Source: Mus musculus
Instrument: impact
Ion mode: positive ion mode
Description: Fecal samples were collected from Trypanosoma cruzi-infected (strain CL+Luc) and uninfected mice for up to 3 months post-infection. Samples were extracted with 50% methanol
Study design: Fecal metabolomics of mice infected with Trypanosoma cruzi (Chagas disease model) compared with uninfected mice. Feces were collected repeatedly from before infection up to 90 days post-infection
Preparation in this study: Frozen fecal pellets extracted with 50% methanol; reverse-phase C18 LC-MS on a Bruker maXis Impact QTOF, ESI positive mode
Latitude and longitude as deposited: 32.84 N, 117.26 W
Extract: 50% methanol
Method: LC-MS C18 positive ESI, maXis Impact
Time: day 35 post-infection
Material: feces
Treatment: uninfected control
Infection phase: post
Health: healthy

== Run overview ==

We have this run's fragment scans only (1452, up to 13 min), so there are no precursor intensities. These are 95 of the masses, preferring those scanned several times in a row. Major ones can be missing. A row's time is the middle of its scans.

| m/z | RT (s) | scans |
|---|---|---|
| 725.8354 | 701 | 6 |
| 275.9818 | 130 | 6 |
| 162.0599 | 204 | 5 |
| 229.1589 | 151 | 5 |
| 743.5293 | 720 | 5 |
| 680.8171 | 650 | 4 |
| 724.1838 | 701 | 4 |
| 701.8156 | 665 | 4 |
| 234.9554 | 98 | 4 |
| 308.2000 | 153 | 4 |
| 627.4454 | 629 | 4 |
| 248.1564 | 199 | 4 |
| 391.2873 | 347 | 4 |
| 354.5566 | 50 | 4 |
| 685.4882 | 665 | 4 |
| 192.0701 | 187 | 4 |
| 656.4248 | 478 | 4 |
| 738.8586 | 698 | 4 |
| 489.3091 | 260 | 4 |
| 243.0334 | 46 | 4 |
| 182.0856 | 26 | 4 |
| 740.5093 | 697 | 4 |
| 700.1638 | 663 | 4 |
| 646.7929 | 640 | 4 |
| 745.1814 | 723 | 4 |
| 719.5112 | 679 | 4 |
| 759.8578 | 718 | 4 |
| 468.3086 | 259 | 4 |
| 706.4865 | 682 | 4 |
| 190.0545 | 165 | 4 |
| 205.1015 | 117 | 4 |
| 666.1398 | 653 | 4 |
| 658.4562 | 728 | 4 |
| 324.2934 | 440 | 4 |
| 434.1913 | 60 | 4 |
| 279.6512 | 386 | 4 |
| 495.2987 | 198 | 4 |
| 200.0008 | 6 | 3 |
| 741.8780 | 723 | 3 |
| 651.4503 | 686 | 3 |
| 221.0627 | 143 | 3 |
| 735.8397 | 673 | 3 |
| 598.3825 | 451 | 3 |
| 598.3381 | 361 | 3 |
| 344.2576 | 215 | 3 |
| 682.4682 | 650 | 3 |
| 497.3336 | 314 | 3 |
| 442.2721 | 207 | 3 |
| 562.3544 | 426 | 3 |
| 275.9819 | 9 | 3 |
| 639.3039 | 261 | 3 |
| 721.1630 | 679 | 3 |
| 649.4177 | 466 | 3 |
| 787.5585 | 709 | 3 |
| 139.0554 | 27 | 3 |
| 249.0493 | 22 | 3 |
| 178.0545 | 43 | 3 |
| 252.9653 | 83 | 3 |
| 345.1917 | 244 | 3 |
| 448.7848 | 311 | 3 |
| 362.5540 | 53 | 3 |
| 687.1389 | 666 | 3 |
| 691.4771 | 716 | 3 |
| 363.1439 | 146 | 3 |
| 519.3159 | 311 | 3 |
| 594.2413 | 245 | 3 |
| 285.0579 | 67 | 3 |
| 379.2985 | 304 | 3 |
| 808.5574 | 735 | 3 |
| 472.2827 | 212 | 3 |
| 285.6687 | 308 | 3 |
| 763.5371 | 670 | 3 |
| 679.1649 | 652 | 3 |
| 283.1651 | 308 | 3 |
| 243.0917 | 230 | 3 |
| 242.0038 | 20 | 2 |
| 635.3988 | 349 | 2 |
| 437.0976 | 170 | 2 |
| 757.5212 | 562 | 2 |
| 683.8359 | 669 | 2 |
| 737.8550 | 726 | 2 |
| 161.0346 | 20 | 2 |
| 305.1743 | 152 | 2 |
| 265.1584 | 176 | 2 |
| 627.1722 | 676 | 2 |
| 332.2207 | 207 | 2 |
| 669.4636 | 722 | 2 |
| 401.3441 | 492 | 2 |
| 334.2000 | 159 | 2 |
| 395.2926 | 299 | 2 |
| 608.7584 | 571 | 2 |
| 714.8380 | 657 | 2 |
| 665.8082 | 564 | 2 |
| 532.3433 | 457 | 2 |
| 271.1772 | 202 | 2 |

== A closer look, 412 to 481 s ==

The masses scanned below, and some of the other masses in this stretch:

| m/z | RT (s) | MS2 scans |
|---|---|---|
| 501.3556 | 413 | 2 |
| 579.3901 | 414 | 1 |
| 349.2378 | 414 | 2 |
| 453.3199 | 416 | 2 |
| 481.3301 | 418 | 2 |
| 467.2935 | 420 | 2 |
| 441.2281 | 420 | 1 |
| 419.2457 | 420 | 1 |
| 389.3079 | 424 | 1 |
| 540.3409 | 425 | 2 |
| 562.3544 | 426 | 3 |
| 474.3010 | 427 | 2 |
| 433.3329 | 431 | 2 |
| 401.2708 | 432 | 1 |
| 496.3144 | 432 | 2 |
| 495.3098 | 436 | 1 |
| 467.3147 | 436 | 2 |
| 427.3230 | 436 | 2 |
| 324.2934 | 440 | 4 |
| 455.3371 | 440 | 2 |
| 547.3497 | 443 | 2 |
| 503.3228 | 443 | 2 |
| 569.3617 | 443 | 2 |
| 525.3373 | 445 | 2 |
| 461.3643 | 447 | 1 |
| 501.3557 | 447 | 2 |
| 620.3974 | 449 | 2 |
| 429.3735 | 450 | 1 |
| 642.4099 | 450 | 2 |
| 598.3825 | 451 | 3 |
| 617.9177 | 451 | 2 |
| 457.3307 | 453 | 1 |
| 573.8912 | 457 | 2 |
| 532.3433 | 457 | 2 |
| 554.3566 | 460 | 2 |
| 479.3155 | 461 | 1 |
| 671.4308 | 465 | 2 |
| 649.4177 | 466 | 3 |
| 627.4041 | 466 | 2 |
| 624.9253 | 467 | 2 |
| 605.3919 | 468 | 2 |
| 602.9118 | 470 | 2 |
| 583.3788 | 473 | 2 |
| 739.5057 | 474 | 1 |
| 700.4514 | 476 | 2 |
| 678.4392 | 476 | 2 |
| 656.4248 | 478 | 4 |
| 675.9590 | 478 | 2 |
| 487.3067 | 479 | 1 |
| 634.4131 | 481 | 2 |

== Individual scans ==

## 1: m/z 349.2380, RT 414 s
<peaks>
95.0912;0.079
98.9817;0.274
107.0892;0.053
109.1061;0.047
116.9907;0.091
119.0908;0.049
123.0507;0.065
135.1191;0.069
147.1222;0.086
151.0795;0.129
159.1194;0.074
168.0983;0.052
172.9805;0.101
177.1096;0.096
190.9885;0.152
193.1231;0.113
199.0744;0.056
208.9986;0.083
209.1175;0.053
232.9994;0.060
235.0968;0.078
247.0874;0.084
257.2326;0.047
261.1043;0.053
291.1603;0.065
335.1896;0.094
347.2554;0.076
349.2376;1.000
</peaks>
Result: Tentative composition C21H33O4+. This scan alone may not settle the call.

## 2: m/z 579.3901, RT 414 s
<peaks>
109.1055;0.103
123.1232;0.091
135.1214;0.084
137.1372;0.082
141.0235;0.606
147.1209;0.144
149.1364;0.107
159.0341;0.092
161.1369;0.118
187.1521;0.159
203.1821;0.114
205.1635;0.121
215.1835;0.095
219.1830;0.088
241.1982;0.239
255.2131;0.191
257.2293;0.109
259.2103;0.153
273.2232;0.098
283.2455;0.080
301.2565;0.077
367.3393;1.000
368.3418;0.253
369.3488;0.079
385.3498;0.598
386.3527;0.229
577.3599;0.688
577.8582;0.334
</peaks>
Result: Ion formula C33H55O8+; adduct and structure open.

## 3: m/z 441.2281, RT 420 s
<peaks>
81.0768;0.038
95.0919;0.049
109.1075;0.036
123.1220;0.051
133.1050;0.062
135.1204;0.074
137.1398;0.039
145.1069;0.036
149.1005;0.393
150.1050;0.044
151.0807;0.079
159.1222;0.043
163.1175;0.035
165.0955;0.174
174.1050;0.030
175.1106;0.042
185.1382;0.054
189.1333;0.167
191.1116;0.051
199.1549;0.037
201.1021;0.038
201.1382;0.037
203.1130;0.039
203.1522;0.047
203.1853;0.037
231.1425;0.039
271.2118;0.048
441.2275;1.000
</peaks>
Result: Ion formula C24H34NaO6+; adduct and structure open. This scan alone may not settle the call.

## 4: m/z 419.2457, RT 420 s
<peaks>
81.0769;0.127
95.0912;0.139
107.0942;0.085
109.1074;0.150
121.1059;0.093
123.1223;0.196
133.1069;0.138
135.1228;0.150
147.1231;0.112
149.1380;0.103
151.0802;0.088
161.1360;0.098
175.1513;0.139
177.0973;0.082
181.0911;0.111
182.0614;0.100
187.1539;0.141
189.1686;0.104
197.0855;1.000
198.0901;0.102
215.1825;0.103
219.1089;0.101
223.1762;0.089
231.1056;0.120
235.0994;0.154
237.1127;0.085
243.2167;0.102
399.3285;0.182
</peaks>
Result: Tentative composition C24H35O6+. This scan alone may not settle the call. Some main peaks are unassigned, so the spectrum may be mixed.

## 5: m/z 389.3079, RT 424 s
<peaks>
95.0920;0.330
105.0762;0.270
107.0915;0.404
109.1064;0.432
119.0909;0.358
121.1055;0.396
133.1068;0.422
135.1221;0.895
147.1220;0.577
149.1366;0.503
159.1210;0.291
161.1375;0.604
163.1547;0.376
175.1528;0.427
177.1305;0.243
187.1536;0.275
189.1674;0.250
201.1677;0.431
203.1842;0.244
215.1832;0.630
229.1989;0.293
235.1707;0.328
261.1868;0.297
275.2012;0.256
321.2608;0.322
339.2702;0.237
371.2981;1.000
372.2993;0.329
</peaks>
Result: Ion formula C25H41O3+; adduct and structure open. Some main peaks are unassigned, so the spectrum may be mixed.

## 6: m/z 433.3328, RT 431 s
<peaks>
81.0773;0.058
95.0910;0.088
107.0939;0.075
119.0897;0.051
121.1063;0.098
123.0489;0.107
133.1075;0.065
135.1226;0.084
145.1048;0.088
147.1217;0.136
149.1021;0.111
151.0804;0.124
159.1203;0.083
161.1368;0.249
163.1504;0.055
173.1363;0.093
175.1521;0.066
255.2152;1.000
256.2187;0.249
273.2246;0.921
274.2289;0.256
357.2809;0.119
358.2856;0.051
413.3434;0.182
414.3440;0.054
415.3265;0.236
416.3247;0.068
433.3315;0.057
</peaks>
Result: Tentative composition C27H45O4+. This scan alone may not settle the call. Some main peaks are unassigned, so the spectrum may be mixed.

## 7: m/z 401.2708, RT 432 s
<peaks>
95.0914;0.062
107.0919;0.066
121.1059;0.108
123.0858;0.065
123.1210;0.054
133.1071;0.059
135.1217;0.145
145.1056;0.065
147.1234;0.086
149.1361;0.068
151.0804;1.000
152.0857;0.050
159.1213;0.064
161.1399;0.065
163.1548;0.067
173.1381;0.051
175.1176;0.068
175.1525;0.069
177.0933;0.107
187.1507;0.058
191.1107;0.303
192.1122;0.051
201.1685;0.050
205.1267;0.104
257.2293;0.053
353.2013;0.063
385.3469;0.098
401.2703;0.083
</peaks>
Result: Tentative composition C25H37O4+. Some main peaks are unassigned, so the spectrum may be mixed.

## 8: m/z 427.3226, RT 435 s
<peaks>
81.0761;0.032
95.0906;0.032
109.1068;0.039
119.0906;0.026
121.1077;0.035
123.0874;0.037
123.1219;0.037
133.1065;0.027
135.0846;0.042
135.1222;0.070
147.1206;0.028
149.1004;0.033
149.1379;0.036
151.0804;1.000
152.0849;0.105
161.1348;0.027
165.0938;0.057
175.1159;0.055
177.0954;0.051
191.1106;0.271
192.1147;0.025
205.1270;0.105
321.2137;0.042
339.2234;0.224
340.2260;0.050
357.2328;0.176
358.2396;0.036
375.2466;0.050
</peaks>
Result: Likely formula C28H42O3 ([M+H]+, ion C28H43O3+). Some main peaks are unassigned, so the spectrum may be mixed.

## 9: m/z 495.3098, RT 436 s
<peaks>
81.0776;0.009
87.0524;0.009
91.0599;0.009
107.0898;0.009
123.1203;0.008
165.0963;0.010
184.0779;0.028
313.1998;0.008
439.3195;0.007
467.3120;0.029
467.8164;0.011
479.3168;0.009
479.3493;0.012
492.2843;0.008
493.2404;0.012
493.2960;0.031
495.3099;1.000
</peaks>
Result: Ion formula C24H48O8P+; adduct and structure open. This scan alone may not settle the call.

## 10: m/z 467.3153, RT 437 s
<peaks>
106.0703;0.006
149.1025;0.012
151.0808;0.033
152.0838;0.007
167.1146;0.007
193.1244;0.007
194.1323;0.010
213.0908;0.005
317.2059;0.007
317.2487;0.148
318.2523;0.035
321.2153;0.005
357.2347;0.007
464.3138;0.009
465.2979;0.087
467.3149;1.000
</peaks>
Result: Tentative composition C28H44NaO4+. This scan alone may not settle the call.

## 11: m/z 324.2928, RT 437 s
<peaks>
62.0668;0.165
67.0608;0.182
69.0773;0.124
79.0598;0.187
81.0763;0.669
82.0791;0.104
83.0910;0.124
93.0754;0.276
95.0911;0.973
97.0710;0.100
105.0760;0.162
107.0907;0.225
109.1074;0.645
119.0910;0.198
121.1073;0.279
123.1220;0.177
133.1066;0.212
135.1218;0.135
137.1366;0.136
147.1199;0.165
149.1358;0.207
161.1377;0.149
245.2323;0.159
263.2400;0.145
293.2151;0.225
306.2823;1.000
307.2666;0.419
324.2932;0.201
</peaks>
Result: Tentative composition C20H38NO2+. This scan alone may not settle the call. Some main peaks are unassigned, so the spectrum may be mixed.

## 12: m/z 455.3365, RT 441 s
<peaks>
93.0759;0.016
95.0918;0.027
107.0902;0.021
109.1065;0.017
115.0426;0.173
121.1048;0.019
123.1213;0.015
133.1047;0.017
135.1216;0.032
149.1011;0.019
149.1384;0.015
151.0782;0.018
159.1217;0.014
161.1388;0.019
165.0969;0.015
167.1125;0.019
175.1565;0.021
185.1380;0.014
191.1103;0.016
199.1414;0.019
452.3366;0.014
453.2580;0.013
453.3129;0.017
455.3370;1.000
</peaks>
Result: Tentative composition C24H48NaO6+. This scan alone may not settle the call.

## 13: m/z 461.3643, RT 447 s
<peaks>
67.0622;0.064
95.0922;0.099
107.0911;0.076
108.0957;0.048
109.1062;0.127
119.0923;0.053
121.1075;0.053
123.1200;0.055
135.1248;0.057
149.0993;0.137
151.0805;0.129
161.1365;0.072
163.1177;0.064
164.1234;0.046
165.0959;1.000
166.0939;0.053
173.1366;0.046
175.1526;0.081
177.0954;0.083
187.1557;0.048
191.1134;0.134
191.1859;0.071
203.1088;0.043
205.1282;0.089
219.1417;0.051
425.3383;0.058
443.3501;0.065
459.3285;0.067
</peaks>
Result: Ion formula C29H49O4+; adduct and structure open. This scan alone may not settle the call. Some main peaks are unassigned, so the spectrum may be mixed.

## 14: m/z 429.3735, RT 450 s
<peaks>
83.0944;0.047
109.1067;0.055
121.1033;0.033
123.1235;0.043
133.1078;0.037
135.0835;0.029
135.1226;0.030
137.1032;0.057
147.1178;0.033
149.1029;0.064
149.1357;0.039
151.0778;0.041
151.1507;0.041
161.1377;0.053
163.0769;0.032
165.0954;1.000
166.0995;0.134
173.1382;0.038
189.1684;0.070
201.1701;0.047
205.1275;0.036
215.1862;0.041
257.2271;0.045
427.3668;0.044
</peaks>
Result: Tentative composition C29H49O2+. This scan alone may not settle the call. Some main peaks are unassigned, so the spectrum may be mixed.

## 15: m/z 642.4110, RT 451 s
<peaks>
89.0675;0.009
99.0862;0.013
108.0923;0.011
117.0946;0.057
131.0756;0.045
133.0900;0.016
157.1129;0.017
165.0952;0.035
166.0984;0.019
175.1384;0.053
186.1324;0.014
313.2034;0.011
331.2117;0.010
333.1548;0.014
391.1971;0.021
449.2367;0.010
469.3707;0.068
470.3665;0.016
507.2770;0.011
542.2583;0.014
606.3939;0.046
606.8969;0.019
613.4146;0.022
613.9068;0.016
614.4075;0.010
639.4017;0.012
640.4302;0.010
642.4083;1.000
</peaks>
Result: Neutral losses: 2 H2O to 606.3939.

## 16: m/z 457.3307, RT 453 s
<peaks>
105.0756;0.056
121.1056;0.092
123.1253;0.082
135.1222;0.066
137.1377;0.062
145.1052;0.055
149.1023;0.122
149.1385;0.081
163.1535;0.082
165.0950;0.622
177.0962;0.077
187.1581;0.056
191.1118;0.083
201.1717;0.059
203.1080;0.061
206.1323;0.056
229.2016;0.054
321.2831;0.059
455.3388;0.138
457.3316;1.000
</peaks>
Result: Tentative composition C29H45O4+. This scan alone may not settle the call.

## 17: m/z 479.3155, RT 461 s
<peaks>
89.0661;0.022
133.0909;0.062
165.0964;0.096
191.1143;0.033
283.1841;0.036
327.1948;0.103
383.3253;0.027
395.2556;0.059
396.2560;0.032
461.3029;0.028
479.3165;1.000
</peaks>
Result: Likely formula C29H44O4 ([M+Na]+, ion C29H44NaO4+).

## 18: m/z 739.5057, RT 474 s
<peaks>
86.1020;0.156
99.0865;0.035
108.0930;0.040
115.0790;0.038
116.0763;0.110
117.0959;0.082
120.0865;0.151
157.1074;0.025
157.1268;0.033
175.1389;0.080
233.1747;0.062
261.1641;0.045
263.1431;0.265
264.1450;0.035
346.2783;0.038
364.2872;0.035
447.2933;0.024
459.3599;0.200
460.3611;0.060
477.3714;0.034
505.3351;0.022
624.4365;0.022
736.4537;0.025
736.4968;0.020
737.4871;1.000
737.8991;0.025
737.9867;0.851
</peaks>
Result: Tentative composition C42H67N4O7+. This scan alone may not settle the call.

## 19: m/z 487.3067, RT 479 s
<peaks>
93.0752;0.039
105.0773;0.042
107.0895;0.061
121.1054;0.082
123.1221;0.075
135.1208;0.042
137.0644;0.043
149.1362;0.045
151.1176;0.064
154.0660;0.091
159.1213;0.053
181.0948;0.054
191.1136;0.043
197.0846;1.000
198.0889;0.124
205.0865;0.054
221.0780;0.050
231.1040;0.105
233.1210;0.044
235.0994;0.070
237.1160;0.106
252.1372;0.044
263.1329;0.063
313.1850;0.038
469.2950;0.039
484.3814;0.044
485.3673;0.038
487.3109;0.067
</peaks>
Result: Tentative composition C29H43O6+. Some main peaks are unassigned, so the spectrum may be mixed.

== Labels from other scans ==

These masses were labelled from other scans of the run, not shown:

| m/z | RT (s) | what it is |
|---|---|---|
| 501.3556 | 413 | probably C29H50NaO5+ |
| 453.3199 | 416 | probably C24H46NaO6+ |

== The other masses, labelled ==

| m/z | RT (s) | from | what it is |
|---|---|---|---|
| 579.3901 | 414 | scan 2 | probably C33H55O8+ |
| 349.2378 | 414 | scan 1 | tentatively C21H33O4+ |
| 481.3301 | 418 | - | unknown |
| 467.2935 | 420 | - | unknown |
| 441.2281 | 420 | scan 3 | probably C24H34NaO6+ |
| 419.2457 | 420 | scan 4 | tentatively C24H35O6+ (the spectrum may be mixed) |
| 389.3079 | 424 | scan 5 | probably C25H41O3+ (the spectrum may be mixed) |
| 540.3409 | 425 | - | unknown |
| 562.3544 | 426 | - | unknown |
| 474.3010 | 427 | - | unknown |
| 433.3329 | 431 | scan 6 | tentatively C27H45O4+ (the spectrum may be mixed) |
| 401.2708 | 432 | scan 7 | tentatively C25H37O4+ (the spectrum may be mixed) |
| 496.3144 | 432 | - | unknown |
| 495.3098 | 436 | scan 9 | probably C24H48O8P+ |
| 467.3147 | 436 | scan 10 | tentatively C28H44NaO4+ |
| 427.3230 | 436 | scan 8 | probably C28H42O3 [M+H]+ (the spectrum may be mixed) |
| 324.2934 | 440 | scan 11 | tentatively C20H38NO2+ (the spectrum may be mixed) |
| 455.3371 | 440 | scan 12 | tentatively C24H48NaO6+ |
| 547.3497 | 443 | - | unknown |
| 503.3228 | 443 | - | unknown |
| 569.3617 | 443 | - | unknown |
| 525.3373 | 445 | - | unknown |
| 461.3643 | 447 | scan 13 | probably C29H49O4+ (the spectrum may be mixed) |
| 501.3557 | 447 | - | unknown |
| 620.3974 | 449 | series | probably a PEG-type polymer or detergent, one of a series 44.026 Da apart in neutral mass |
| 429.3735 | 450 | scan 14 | tentatively C29H49O2+ (the spectrum may be mixed) |
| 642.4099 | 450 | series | probably a PEG-type polymer or detergent, one of a series 44.026 Da apart in neutral mass |
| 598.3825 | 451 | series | probably a PEG-type polymer or detergent, one of a series 44.026 Da apart in neutral mass |
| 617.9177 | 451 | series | probably a PEG-type polymer or detergent, one of a series 44.026 Da apart in neutral mass |
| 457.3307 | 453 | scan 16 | tentatively C29H45O4+ |
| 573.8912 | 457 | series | probably a PEG-type polymer or detergent, one of a series 44.026 Da apart in neutral mass |
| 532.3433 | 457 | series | probably a PEG-type polymer or detergent, one of a series 44.026 Da apart in neutral mass |
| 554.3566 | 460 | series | probably a PEG-type polymer or detergent, one of a series 44.026 Da apart in neutral mass |
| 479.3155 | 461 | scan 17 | probably C29H44O4 [M+Na]+ |
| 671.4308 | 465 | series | probably a PEG-type polymer or detergent, one of a series 44.026 Da apart in neutral mass |
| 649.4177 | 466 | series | probably a PEG-type polymer or detergent, one of a series 44.026 Da apart in neutral mass |
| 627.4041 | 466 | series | probably a PEG-type polymer or detergent, one of a series 44.026 Da apart in neutral mass |
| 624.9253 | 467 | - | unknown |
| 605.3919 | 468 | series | probably a PEG-type polymer or detergent, one of a series 44.026 Da apart in neutral mass |
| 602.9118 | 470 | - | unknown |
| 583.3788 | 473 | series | probably a PEG-type polymer or detergent, one of a series 44.026 Da apart in neutral mass |
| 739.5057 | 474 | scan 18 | tentatively C42H67N4O7+ |
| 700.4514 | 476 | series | probably a PEG-type polymer or detergent, one of a series 44.026 Da apart in neutral mass |
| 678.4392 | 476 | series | probably a PEG-type polymer or detergent, one of a series 44.026 Da apart in neutral mass |
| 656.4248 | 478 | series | probably a PEG-type polymer or detergent, one of a series 44.026 Da apart in neutral mass |
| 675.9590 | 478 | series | probably a PEG-type polymer or detergent, one of a series 44.026 Da apart in neutral mass |
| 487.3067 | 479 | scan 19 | tentatively C29H43O6+ (the spectrum may be mixed) |
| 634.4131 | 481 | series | probably a PEG-type polymer or detergent, one of a series 44.026 Da apart in neutral mass |